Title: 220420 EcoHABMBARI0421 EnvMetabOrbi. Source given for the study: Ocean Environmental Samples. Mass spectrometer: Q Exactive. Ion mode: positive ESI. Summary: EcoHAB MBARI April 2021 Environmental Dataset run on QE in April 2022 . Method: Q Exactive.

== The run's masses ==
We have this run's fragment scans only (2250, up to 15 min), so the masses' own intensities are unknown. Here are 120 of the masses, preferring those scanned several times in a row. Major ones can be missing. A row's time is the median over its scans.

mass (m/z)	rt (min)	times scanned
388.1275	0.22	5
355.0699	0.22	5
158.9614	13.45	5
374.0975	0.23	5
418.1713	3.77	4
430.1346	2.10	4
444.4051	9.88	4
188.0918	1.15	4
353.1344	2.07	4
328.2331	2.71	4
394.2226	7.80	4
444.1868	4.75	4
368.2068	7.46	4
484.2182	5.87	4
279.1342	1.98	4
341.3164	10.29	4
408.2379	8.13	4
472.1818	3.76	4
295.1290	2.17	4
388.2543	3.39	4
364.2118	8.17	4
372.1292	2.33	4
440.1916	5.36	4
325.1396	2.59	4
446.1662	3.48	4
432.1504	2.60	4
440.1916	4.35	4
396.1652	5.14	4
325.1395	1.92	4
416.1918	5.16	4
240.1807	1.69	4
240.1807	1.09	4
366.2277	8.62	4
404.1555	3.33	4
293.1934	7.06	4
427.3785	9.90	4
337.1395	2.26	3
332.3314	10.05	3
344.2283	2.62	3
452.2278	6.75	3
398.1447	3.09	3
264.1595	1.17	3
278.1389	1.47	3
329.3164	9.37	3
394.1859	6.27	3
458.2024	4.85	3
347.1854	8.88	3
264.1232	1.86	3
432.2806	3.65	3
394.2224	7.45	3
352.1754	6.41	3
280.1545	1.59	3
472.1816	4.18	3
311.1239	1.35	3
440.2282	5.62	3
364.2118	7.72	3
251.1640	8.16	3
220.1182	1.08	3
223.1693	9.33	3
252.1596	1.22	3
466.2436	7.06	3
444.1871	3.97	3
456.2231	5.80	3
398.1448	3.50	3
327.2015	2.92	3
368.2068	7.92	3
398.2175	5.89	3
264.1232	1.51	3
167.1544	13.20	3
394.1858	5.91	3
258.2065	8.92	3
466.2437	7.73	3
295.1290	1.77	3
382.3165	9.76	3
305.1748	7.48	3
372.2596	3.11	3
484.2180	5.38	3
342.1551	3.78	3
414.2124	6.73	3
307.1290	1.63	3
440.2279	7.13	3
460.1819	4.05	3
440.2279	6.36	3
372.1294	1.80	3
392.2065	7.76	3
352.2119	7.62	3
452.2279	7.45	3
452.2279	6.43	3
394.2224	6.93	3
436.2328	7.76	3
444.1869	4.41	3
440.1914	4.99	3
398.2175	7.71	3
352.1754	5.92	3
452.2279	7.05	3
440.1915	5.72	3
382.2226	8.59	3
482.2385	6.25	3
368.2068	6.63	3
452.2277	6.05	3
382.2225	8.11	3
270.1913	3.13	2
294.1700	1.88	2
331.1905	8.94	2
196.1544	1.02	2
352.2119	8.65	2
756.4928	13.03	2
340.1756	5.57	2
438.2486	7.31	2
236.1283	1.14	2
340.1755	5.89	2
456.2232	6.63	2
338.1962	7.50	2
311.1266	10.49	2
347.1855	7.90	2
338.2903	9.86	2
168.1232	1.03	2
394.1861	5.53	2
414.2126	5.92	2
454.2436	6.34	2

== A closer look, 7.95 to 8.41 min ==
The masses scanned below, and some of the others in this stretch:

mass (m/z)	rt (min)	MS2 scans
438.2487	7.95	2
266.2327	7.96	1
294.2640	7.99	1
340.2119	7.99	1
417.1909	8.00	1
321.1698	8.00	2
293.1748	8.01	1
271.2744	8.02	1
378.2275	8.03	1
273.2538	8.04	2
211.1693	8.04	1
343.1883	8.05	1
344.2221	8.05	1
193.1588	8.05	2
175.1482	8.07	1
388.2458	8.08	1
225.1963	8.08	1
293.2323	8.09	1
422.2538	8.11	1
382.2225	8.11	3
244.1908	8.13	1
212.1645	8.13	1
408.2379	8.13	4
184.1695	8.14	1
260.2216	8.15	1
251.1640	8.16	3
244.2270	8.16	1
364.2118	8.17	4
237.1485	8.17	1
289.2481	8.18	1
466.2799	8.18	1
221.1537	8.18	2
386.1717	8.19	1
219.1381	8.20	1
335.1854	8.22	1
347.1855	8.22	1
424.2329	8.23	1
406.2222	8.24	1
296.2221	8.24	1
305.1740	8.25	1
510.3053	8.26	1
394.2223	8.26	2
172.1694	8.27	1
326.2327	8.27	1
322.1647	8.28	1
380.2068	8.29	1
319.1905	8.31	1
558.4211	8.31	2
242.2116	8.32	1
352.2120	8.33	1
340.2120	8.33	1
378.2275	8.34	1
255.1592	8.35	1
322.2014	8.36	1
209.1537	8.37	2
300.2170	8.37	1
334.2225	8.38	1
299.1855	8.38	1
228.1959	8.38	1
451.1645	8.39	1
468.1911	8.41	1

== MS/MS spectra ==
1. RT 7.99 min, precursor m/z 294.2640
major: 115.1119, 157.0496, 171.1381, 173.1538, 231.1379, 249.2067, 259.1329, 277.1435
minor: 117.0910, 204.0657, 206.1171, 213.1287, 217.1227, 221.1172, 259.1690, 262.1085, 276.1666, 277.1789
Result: Neutral losses: C2H7N to 249.2067. No formula scored well. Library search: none.

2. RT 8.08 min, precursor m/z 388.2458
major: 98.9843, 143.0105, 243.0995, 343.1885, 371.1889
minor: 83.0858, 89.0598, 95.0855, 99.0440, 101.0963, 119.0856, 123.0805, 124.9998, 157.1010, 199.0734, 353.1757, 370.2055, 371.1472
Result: C16H39NO7P+; most likely C16H35O7P as [M+NH4]+. No structure assigned.
Peak formulas, by exact mass: 343.1885 C14H32O7P+ loss of C2H7N; 243.0995 C8H20O6P+; 199.0734 C6H16O5P+; 157.1010 C12H13+; 143.0105 C2H8O5P+; 124.9998 C2H6O4P+; 123.0805 C8H11O+; 119.0856 C9H11+; 101.0963 C6H13O+; 99.0440 C5H7O2+; 98.9843 H4O4P+; 95.0855 C7H11+; 89.0598 C4H9O2+; 83.0858 C6H11+

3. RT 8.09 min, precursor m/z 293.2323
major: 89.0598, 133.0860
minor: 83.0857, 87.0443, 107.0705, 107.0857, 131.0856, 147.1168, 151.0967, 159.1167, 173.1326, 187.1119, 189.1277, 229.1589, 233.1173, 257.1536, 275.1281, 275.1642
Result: Tentatively 2-[2-[2-(2-heptoxyethoxy)ethoxy]ethoxy]ethanol, CCCCCCCOCCOCCOCCOCCO or a related isomer (C15H32O5, [M+H]+).
Peak formulas, by exact mass: 151.0967 C6H15O4+; 133.0860 C6H13O3+; 89.0598 C4H9O2+; 87.0443 C4H7O2+; 83.0857 C6H11+

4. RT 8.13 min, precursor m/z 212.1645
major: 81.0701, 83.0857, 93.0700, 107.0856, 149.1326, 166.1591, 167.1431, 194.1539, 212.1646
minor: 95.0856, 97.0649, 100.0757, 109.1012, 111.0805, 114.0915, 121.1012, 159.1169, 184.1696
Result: Composition C12H22NO2+; not identified further.
Peak formulas, by exact mass: 212.1646 precursor; 194.1539 C12H20NO+ loss of H2O; 184.1696 C11H22NO+ loss of CO; 167.1431 C11H19O+ loss of CH3NO; 166.1591 C11H20N+ loss of CH2O2; 159.1169 C12H15+ loss of 2 H2O + NH3; 149.1326 C11H17+ loss of CH5NO2; 121.1012 C9H13+ loss of C3H9NO2; 114.0915 C6H12NO+ loss of C6H10O; 111.0805 C7H11O+; 109.1012 C8H13+; 107.0856 C8H11+; 100.0757 C5H10NO+; 97.0649 C6H9O+; 95.0856 C7H11+; 93.0700 C7H9+; 83.0857 C6H11+; 81.0701 C6H9+

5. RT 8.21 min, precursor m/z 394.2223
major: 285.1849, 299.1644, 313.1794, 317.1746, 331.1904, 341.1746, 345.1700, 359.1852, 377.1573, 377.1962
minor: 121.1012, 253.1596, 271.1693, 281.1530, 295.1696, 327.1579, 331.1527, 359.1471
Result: C21H32NO6+; most likely C21H28O6 as [M+NH4]+. No structure assigned.
Peak formulas, by exact mass: 377.1962 C21H29O6+ loss of NH3; 359.1852 C21H27O5+ loss of H2O + NH3; 345.1700 C20H25O5+; 341.1746 C21H25O4+ loss of 2 H2O + NH3; 331.1904 C20H27O4+ loss of CH5NO2; 317.1746 C19H25O4+ loss of C2H7NO2; 313.1794 C20H25O3+; 299.1644 C19H23O3+; 295.1696 C20H23O2+; 285.1849 C19H25O2+; 281.1530 C19H21O2+; 271.1693 C18H23O2+; 253.1596 C18H21O+; 121.1012 C9H13+

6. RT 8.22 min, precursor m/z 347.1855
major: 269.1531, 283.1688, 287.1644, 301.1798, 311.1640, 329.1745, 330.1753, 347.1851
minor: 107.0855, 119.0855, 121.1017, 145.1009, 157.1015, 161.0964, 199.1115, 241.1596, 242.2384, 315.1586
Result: Composition C20H27O5+; not identified further.
Peak formulas, by exact mass: 347.1851 precursor; 329.1745 C20H25O4+ loss of H2O; 315.1586 C19H23O4+ loss of CH4O; 311.1640 C20H23O3+ loss of 2 H2O; 301.1798 C19H25O3+ loss of CH2O2; 287.1644 C18H23O3+ loss of C2H4O2; 283.1688 C19H23O2+ loss of CH2O2 + H2O; 269.1531 C18H21O2+ loss of C2H6O3; 241.1596 C17H21O+; 199.1115 C14H15O+; 161.0964 C11H13O+; 157.1015 C12H13+; 145.1009 C11H13+; 121.1017 C9H13+; 119.0855 C9H11+; 107.0855 C8H11+

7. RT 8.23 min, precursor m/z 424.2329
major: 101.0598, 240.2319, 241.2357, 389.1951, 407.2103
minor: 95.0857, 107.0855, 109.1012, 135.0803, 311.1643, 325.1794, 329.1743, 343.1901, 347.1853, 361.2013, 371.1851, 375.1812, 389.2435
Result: Composition C22H34NO7+; not identified further. Likely class: Prenol lipids.
Peak formulas, by exact mass: 389.1951 C22H29O6+ loss of H2O + NH3; 375.1812 C21H27O6+; 371.1851 C22H27O5+ loss of 2 H2O + NH3; 361.2013 C21H29O5+ loss of CH5NO2; 347.1853 C20H27O5+ loss of C2H7NO2; 343.1901 C21H27O4+; 329.1743 C20H25O4+; 325.1794 C21H25O3+; 311.1643 C20H23O3+; 240.2319 C15H30NO+; 135.0803 C9H11O+; 109.1012 C8H13+; 107.0855 C8H11+; 101.0598 C5H9O2+; 95.0857 C7H11+

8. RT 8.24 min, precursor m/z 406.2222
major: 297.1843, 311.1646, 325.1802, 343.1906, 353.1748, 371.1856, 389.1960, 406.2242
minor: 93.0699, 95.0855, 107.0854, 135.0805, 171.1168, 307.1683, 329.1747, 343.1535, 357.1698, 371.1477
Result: C22H32NO6+; most likely C22H28O6 as [M+NH4]+. No structure assigned.
Peak formulas, by exact mass: 406.2242 precursor; 389.1960 C22H29O6+ loss of NH3; 371.1856 C22H27O5+ loss of H2O + NH3; 357.1698 C21H25O5+; 353.1748 C22H25O4+ loss of 2 H2O + NH3; 343.1906 C21H27O4+ loss of CH5NO2; 343.1535 C20H23O5+; 329.1747 C20H25O4+ loss of C2H7NO2; 325.1802 C21H25O3+; 311.1646 C20H23O3+; 297.1843 C20H25O2+; 171.1168 C13H15+; 135.0805 C9H11O+; 107.0854 C8H11+; 95.0855 C7H11+; 93.0699 C7H9+

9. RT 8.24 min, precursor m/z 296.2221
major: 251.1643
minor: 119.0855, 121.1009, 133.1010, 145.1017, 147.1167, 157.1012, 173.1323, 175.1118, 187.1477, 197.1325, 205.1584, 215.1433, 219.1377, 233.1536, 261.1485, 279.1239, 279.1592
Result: C17H30NO3+; most likely C17H26O3 as [M+NH4]+. No structure assigned.
Peak formulas, by exact mass: 251.1643 C15H23O3+ loss of C2H7N; 233.1536 C15H21O2+; 215.1433 C15H19O+; 205.1584 C14H21O+ loss of C3H9NO2; 147.1167 C11H15+

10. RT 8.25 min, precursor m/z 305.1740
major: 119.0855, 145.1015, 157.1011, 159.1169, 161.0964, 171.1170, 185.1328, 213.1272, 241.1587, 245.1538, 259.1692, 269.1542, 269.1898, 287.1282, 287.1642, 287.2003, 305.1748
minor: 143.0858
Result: Composition C18H25O4+; not identified further.
Peak formulas, by exact mass: 305.1748 precursor; 287.1642 C18H23O3+ loss of H2O; 269.1542 C18H21O2+ loss of 2 H2O; 259.1692 C17H23O2+ loss of CH2O2; 245.1538 C16H21O2+ loss of C2H4O2; 241.1587 C17H21O+ loss of CH2O2 + H2O; 213.1272 C15H17O+ loss of C3H8O3; 185.1328 C14H17+; 171.1170 C13H15+; 161.0964 C11H13O+; 159.1169 C12H15+; 157.1011 C12H13+; 145.1015 C11H13+; 143.0858 C11H11+; 119.0855 C9H11+

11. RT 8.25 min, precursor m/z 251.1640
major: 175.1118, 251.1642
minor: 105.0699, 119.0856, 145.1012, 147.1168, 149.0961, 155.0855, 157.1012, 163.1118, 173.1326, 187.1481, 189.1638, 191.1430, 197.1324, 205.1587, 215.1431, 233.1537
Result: Composition C15H23O3+; not identified further.
Peak formulas, by exact mass: 251.1642 precursor; 233.1537 C15H21O2+ loss of H2O; 215.1431 C15H19O+ loss of 2 H2O; 205.1587 C14H21O+ loss of CH2O2; 197.1324 C15H17+ loss of 3 H2O; 191.1430 C13H19O+ loss of C2H4O2; 189.1638 C14H21+ loss of CH2O3; 187.1481 C14H19+ loss of CH2O2 + H2O; 175.1118 C12H15O+ loss of C3H8O2; 173.1326 C13H17+ loss of C2H6O3; 163.1118 C11H15O+ loss of C4H8O2; 157.1012 C12H13+; 155.0855 C12H11+; 149.0961 C10H13O+; 147.1168 C11H15+; 145.1012 C11H13+; 119.0856 C9H11+; 105.0699 C8H9+

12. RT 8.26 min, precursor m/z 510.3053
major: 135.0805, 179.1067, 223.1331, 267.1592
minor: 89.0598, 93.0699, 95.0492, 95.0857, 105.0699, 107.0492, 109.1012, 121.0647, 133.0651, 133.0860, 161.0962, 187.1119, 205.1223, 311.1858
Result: C27H44NO8+; most likely C27H40O8 as [M+NH4]+. No structure assigned. Likely class: Benzene and substituted derivatives.
Peak formulas, by exact mass: 311.1858 C17H27O5+; 267.1592 C15H23O4+; 223.1331 C13H19O3+; 179.1067 C11H15O2+; 161.0962 C11H13O+; 135.0805 C9H11O+
Chance of each structure for C27H40O8 [M+NH4]+: CC(C)(c1ccc(OCCOCCOCCO)cc1)c1ccc(OCCOCCOCCO)cc1 0.25; CC(C)(c1ccc(OCCOCCO)cc1)c1ccc(OCCOCCOCCOCCO)cc1 (in silico) 0.08; CCC(c1ccc(OCCOCCOCCO)cc1)c1ccc(OCCOCCOCCO)cc1 0.04; not listed 0.63

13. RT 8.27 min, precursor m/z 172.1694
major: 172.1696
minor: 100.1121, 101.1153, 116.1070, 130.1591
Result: C10H22NO+; most likely C10H21NO as [M+H]+. No structure assigned. Likely class: Carboxylic acids and derivatives.
Peak formulas, by exact mass: 172.1696 precursor; 130.1591 C8H20N+ loss of C2H2O; 116.1070 C6H14NO+ loss of C4H8; 100.1121 C6H14N+ loss of C4H8O
Chance of each structure for C10H21NO [M+H]+: N,N-Dibutylacetamide, CCCCN(CCCC)C(C)=O 0.29; not listed 0.71

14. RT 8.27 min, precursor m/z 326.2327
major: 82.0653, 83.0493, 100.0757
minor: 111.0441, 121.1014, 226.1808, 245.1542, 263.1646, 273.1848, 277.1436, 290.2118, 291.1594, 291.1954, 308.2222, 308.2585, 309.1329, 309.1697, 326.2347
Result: Composition C18H32NO4+; not identified further.
Peak formulas, by exact mass: 326.2347 precursor; 308.2222 C18H30NO3+ loss of H2O; 291.1954 C18H27O3+ loss of H2O + NH3; 290.2118 C18H28NO2+ loss of 2 H2O; 111.0441 C6H7O2+; 100.0757 C5H10NO+; 83.0493 C5H7O+; 82.0653 C5H8N+

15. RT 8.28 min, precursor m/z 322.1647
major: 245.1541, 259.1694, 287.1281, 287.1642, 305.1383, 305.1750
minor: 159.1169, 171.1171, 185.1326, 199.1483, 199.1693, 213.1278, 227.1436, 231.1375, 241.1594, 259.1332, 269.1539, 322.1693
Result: C17H24NO5+; most likely C17H20O5 as [M+NH4]+. No structure assigned.

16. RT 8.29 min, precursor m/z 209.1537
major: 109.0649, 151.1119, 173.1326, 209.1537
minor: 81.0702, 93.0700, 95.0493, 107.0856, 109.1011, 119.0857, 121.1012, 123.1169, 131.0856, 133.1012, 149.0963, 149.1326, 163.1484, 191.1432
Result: Composition C13H21O2+; not identified further.
Peak formulas, by exact mass: 209.1537 precursor; 191.1432 C13H19O+ loss of H2O; 173.1326 C13H17+ loss of 2 H2O; 163.1484 C12H19+ loss of CH2O2; 151.1119 C10H15O+ loss of C3H6O; 149.1326 C11H17+ loss of C2H4O2; 149.0963 C10H13O+ loss of C3H8O; 133.1012 C10H13+ loss of C3H8O2; 131.0856 C10H11+; 123.1169 C9H15+ loss of C4H6O2; 121.1012 C9H13+ loss of C4H8O2; 119.0857 C9H11+ loss of C4H10O2; 109.1011 C8H13+; 109.0649 C7H9O+; 107.0856 C8H11+; 95.0493 C6H7O+; 93.0700 C7H9+; 81.0702 C6H9+

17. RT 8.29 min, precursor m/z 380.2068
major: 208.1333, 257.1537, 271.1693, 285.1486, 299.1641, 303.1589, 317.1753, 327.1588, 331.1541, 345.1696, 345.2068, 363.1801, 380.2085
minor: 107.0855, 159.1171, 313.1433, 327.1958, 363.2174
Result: Composition C20H30NO6+; not identified further.
Peak formulas, by exact mass: 380.2085 precursor; 363.1801 C20H27O6+ loss of NH3; 345.1696 C20H25O5+ loss of H2O + NH3; 331.1541 C19H23O5+; 327.1588 C20H23O4+ loss of 2 H2O + NH3; 317.1753 C19H25O4+ loss of CH5NO2; 313.1433 C19H21O4+; 303.1589 C18H23O4+ loss of C2H7NO2; 299.1641 C19H23O3+; 285.1486 C18H21O3+; 271.1693 C18H23O2+; 257.1537 C17H21O2+; 208.1333 C12H18NO2+; 159.1171 C12H15+; 107.0855 C8H11+

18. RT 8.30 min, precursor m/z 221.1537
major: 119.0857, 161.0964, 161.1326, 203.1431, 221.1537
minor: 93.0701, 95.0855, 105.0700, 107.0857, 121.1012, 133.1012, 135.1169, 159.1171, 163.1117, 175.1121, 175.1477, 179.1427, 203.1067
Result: Composition C14H21O2+; not identified further.
Peak formulas, by exact mass: 221.1537 precursor; 203.1431 C14H19O+ loss of H2O; 179.1427 C12H19O+ loss of C2H2O; 175.1477 C13H19+ loss of CH2O2; 175.1121 C12H15O+ loss of C2H6O; 163.1117 C11H15O+ loss of C3H6O; 161.1326 C12H17+ loss of C2H4O2; 161.0964 C11H13O+ loss of C3H8O; 159.1171 C12H15+ loss of C2H6O2; 135.1169 C10H15+ loss of C4H6O2; 133.1012 C10H13+ loss of C4H8O2; 121.1012 C9H13+; 119.0857 C9H11+; 107.0857 C8H11+; 105.0700 C8H9+; 95.0855 C7H11+; 93.0701 C7H9+

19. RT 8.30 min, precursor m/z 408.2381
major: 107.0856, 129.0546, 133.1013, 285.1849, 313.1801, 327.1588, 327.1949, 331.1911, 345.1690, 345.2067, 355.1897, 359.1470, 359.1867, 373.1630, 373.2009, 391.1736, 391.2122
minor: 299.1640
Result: C22H34NO6+; most likely C22H30O6 as [M+NH4]+. No structure assigned.
Peak formulas, by exact mass: 391.2122 C22H31O6+ loss of NH3; 373.2009 C22H29O5+ loss of H2O + NH3; 359.1867 C21H27O5+; 355.1897 C22H27O4+ loss of 2 H2O + NH3; 345.2067 C21H29O4+ loss of CH5NO2; 345.1690 C20H25O5+; 331.1911 C20H27O4+ loss of C2H7NO2; 327.1949 C21H27O3+; 327.1588 C20H23O4+; 313.1801 C20H25O3+; 299.1640 C19H23O3+; 285.1849 C19H25O2+; 133.1013 C10H13+; 129.0546 C6H9O3+; 107.0856 C8H11+

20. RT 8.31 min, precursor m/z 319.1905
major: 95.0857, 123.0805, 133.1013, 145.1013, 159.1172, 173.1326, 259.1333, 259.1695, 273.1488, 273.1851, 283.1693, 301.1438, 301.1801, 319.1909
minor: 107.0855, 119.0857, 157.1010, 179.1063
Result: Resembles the [M+H]+ spectrum of parthenolide (C=C1C(=O)OC2C1CCC(C)=CCCC1(C)OC21, m/z 249.1485); the precursor differs by +C4H6O. That gives C19H26O4 ([M+H]+). Treat the relationship as a lead only.
Peak formulas, by exact mass: 319.1909 precursor; 301.1801 C19H25O3+ loss of H2O; 283.1693 C19H23O2+ loss of 2 H2O; 273.1851 C18H25O2+ loss of CH2O2; 273.1488 C17H21O3+ loss of C2H6O; 259.1695 C17H23O2+ loss of C2H4O2; 259.1333 C16H19O3+ loss of C3H8O; 179.1063 C11H15O2+; 159.1172 C12H15+; 157.1010 C12H13+; 145.1013 C11H13+; 133.1013 C10H13+; 123.0805 C8H11O+; 119.0857 C9H11+; 107.0855 C8H11+; 95.0857 C7H11+

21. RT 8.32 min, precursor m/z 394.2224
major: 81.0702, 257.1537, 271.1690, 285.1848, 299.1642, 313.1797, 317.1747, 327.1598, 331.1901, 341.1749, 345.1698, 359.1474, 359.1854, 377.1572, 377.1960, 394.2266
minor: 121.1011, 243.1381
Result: C21H32NO6+; most likely C21H28O6 as [M+NH4]+. No structure assigned.
Peak formulas, by exact mass: 394.2266 precursor; 377.1960 C21H29O6+ loss of NH3; 359.1854 C21H27O5+ loss of H2O + NH3; 345.1698 C20H25O5+; 341.1749 C21H25O4+ loss of 2 H2O + NH3; 331.1901 C20H27O4+ loss of CH5NO2; 327.1598 C20H23O4+; 317.1747 C19H25O4+ loss of C2H7NO2; 313.1797 C20H25O3+; 299.1642 C19H23O3+; 285.1848 C19H25O2+; 271.1690 C18H23O2+; 257.1537 C17H21O2+; 243.1381 C16H19O2+; 121.1011 C9H13+; 81.0702 C6H9+

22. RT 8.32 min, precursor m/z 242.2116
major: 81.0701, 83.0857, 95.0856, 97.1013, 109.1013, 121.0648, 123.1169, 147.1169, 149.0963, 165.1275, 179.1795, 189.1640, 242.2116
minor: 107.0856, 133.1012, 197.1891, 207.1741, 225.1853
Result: Composition C14H28NO2+; not identified further.
Peak formulas, by exact mass: 242.2116 precursor; 225.1853 C14H25O2+ loss of NH3; 207.1741 C14H23O+ loss of H2O + NH3; 189.1640 C14H21+ loss of 2 H2O + NH3; 179.1795 C13H23+ loss of CH5NO2; 165.1275 C11H17O+; 147.1169 C11H15+; 133.1012 C10H13+; 123.1169 C9H15+; 121.0648 C8H9O+; 109.1013 C8H13+; 107.0856 C8H11+; 97.1013 C7H13+; 95.0856 C7H11+; 83.0857 C6H11+; 81.0701 C6H9+

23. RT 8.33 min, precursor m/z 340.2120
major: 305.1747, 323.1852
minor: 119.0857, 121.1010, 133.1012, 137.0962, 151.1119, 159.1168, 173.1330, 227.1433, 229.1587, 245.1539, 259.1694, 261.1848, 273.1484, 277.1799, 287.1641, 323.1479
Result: C18H30NO5+; most likely C18H26O5 as [M+NH4]+. No structure assigned.
Peak formulas, by exact mass: 323.1852 C18H27O5+ loss of NH3; 305.1747 C18H25O4+ loss of H2O + NH3; 287.1641 C18H23O3+ loss of 2 H2O + NH3; 277.1799 C17H25O3+ loss of CH5NO2; 273.1484 C17H21O3+; 261.1848 C17H25O2+ loss of CH5NO3; 259.1694 C17H23O2+; 245.1539 C16H21O2+; 229.1587 C16H21O+; 227.1433 C16H19O+; 173.1330 C13H17+; 159.1168 C12H15+; 151.1119 C10H15O+; 137.0962 C9H13O+; 133.1012 C10H13+; 121.1010 C9H13+; 119.0857 C9H11+

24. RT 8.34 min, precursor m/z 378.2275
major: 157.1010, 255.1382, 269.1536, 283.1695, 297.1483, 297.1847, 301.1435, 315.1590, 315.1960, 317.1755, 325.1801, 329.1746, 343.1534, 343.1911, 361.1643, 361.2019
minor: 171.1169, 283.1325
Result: Neutral losses: NH3 to 361.2019, H2O + NH3 to 343.1911. Small ions: 171.1169 C13H15+, 157.1010 C12H13+. No formula scored well. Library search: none.

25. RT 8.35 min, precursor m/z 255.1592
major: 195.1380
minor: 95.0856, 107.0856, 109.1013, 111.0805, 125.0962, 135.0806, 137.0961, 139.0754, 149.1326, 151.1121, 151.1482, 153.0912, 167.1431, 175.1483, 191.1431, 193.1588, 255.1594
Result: Composition C14H23O4+; not identified further.
Peak formulas, by exact mass: 255.1594 precursor; 195.1380 C12H19O2+ loss of C2H4O2; 167.1431 C11H19O+ loss of C3H4O3; 151.1482 C11H19+; 149.1326 C11H17+; 139.0754 C8H11O2+; 137.0961 C9H13O+; 135.0806 C9H11O+; 125.0962 C8H13O+; 109.1013 C8H13+; 95.0856 C7H11+

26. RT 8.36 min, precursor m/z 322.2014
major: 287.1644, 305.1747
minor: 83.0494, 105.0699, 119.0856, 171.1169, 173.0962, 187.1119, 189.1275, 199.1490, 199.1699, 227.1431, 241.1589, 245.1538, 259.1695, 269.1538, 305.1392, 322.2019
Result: C18H28NO4+; most likely C18H24O4 as [M+NH4]+. No structure assigned.
Peak formulas, by exact mass: 322.2019 precursor; 305.1747 C18H25O4+ loss of NH3; 287.1644 C18H23O3+ loss of H2O + NH3; 269.1538 C18H21O2+ loss of 2 H2O + NH3; 259.1695 C17H23O2+ loss of CH5NO2; 241.1589 C17H21O+; 227.1431 C16H19O+; 187.1119 C13H15O+; 119.0856 C9H11+; 83.0494 C5H7O+
Chance of each structure for C18H24O4 [M+NH4]+: CC1=CC(=O)C(C)(CCC(=O)O)C2C3CC4CC12CC4(C)O3 0.14; CC(C=CC1(O)C(C)=C(C2CC2)C(=O)CC1(C)C)=CC(=O)O 0.13; C=CCC1=C(C)C(O)(C=CC(C)=CC(=O)O)C(C)(C)CC1=O 0.06; CC12CCC34CC3(CC(=O)O)C(=O)CCC4C1(C)CCC2=O 0.06; not listed 0.61

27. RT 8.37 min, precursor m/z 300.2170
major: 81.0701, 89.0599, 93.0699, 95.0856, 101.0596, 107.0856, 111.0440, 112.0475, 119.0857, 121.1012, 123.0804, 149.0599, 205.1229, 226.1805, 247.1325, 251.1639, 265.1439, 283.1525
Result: Composition C16H30NO4+; not identified further.
Peak formulas, by exact mass: 251.1639 C15H23O3+; 226.1805 C13H24NO2+ loss of C3H6O2; 205.1229 C13H17O2+; 149.0599 C9H9O2+; 123.0804 C8H11O+; 121.1012 C9H13+; 119.0857 C9H11+; 111.0440 C6H7O2+; 107.0856 C8H11+; 101.0596 C5H9O2+; 95.0856 C7H11+; 93.0699 C7H9+; 81.0701 C6H9+

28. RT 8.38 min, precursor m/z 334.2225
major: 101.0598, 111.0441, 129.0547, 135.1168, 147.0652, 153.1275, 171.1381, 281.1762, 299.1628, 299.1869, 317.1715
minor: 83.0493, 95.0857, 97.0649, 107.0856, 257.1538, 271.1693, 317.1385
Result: C16H32NO6+; most likely C16H28O6 as [M+NH4]+. No structure assigned.
Peak formulas, by exact mass: 171.1381 C10H19O2+; 153.1275 C10H17O+; 147.0652 C6H11O4+; 135.1168 C10H15+; 129.0547 C6H9O3+; 111.0441 C6H7O2+; 107.0856 C8H11+; 101.0598 C5H9O2+; 97.0649 C6H9O+; 95.0857 C7H11+; 83.0493 C5H7O+
Chance of each structure for C16H28O6 [M+NH4]+: O=C(O)CCCCCCCCCOC(=O)CCCCC(=O)O (in silico) 0.17; not listed 0.83

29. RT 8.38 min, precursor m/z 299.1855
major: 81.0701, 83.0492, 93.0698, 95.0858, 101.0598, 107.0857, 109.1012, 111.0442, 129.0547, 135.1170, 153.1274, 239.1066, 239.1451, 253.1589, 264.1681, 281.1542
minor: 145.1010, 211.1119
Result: Elutes with scan 28, and together they fit one molecule, C16H28O6, as [M+NH4]+ there and [M+H-H2O]+ here. That would make the ion C16H27O5+.
Peak formulas, by exact mass: 211.1119 C15H15O+; 153.1274 C10H17O+; 145.1010 C11H13+; 135.1170 C10H15+; 129.0547 C6H9O3+; 111.0442 C6H7O2+; 109.1012 C8H13+; 107.0857 C8H11+; 101.0598 C5H9O2+; 95.0858 C7H11+; 93.0698 C7H9+; 83.0492 C5H7O+; 81.0701 C6H9+

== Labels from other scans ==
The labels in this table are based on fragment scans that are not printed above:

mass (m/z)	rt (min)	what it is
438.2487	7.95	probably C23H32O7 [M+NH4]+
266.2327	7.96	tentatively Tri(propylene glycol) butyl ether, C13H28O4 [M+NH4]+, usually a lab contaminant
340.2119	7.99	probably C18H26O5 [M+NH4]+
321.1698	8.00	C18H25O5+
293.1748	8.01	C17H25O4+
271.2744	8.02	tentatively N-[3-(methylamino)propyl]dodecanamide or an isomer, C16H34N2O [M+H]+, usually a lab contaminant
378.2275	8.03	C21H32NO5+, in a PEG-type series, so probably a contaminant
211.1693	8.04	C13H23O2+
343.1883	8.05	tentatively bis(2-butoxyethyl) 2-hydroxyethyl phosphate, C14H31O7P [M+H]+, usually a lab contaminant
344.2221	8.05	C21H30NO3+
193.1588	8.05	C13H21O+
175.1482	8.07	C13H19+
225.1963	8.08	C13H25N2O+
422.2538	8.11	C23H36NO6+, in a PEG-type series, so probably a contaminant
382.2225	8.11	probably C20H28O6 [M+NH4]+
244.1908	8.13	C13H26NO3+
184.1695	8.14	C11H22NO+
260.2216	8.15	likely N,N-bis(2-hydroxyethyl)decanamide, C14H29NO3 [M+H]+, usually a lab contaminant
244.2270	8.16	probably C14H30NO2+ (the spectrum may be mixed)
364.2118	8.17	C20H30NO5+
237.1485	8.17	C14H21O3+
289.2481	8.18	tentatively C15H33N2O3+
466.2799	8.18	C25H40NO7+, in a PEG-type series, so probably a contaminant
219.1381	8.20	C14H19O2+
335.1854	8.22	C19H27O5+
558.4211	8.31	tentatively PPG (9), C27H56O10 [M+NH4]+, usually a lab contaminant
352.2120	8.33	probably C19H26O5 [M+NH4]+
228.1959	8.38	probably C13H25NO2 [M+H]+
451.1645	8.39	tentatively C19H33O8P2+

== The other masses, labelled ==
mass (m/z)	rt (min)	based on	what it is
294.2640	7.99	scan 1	not assigned
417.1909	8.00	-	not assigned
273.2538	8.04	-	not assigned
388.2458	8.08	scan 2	probably C16H35O7P [M+NH4]+
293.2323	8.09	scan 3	tentatively 2-[2-[2-(2-heptoxyethoxy)ethoxy]ethoxy]ethanol or an isomer, C15H32O5 [M+H]+, usually a lab contaminant
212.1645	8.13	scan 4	C12H22NO2+
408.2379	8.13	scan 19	probably C22H30O6 [M+NH4]+
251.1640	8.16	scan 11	C15H23O3+
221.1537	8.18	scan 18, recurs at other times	C14H21O2+ (perhaps background, or a peak's tail)
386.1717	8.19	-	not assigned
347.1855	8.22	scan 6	C20H27O5+
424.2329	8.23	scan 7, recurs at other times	C22H34NO7+ (perhaps background, or a peak's tail)
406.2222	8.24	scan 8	probably C22H28O6 [M+NH4]+
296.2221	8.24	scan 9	probably C17H26O3 [M+NH4]+
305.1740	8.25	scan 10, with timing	probably [M+H-H2O]+ of the molecule that gives 340.2120 (C18H26O5)
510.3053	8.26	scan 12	probably C27H40O8 [M+NH4]+, in a PEG-type series, so probably a contaminant
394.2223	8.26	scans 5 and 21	probably C21H28O6 [M+NH4]+
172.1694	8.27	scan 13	probably C10H21NO [M+H]+
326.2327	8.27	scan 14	C18H32NO4+
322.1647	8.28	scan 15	probably C17H20O5 [M+NH4]+
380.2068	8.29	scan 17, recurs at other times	C20H30NO6+ (perhaps background, or a peak's tail)
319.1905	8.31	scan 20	probably C19H26O4 [M+H]+
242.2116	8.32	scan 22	C14H28NO2+
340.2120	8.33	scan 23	probably C18H26O5 [M+NH4]+
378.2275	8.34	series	probably an ethoxylated polymer, one of a series 44.026 Da apart in neutral mass
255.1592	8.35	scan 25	C14H23O4+
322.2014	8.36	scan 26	probably C18H24O4 [M+NH4]+
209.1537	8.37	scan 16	C13H21O2+
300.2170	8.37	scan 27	C16H30NO4+
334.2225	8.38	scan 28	probably C16H28O6 [M+NH4]+
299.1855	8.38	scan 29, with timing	probably [M+H-H2O]+ of the molecule that gives 334.2225 (C16H28O6)
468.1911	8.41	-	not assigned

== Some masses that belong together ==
- At 8.33 min, 2 masses probably come from one molecule, C18H26O5: 340.2120 [M+NH4]+ and 305.1740 [M+H-H2O]+.
- At 8.38 min, 2 masses probably come from one molecule, C16H28O6: 334.2225 [M+NH4]+ and 299.1855 [M+H-H2O]+.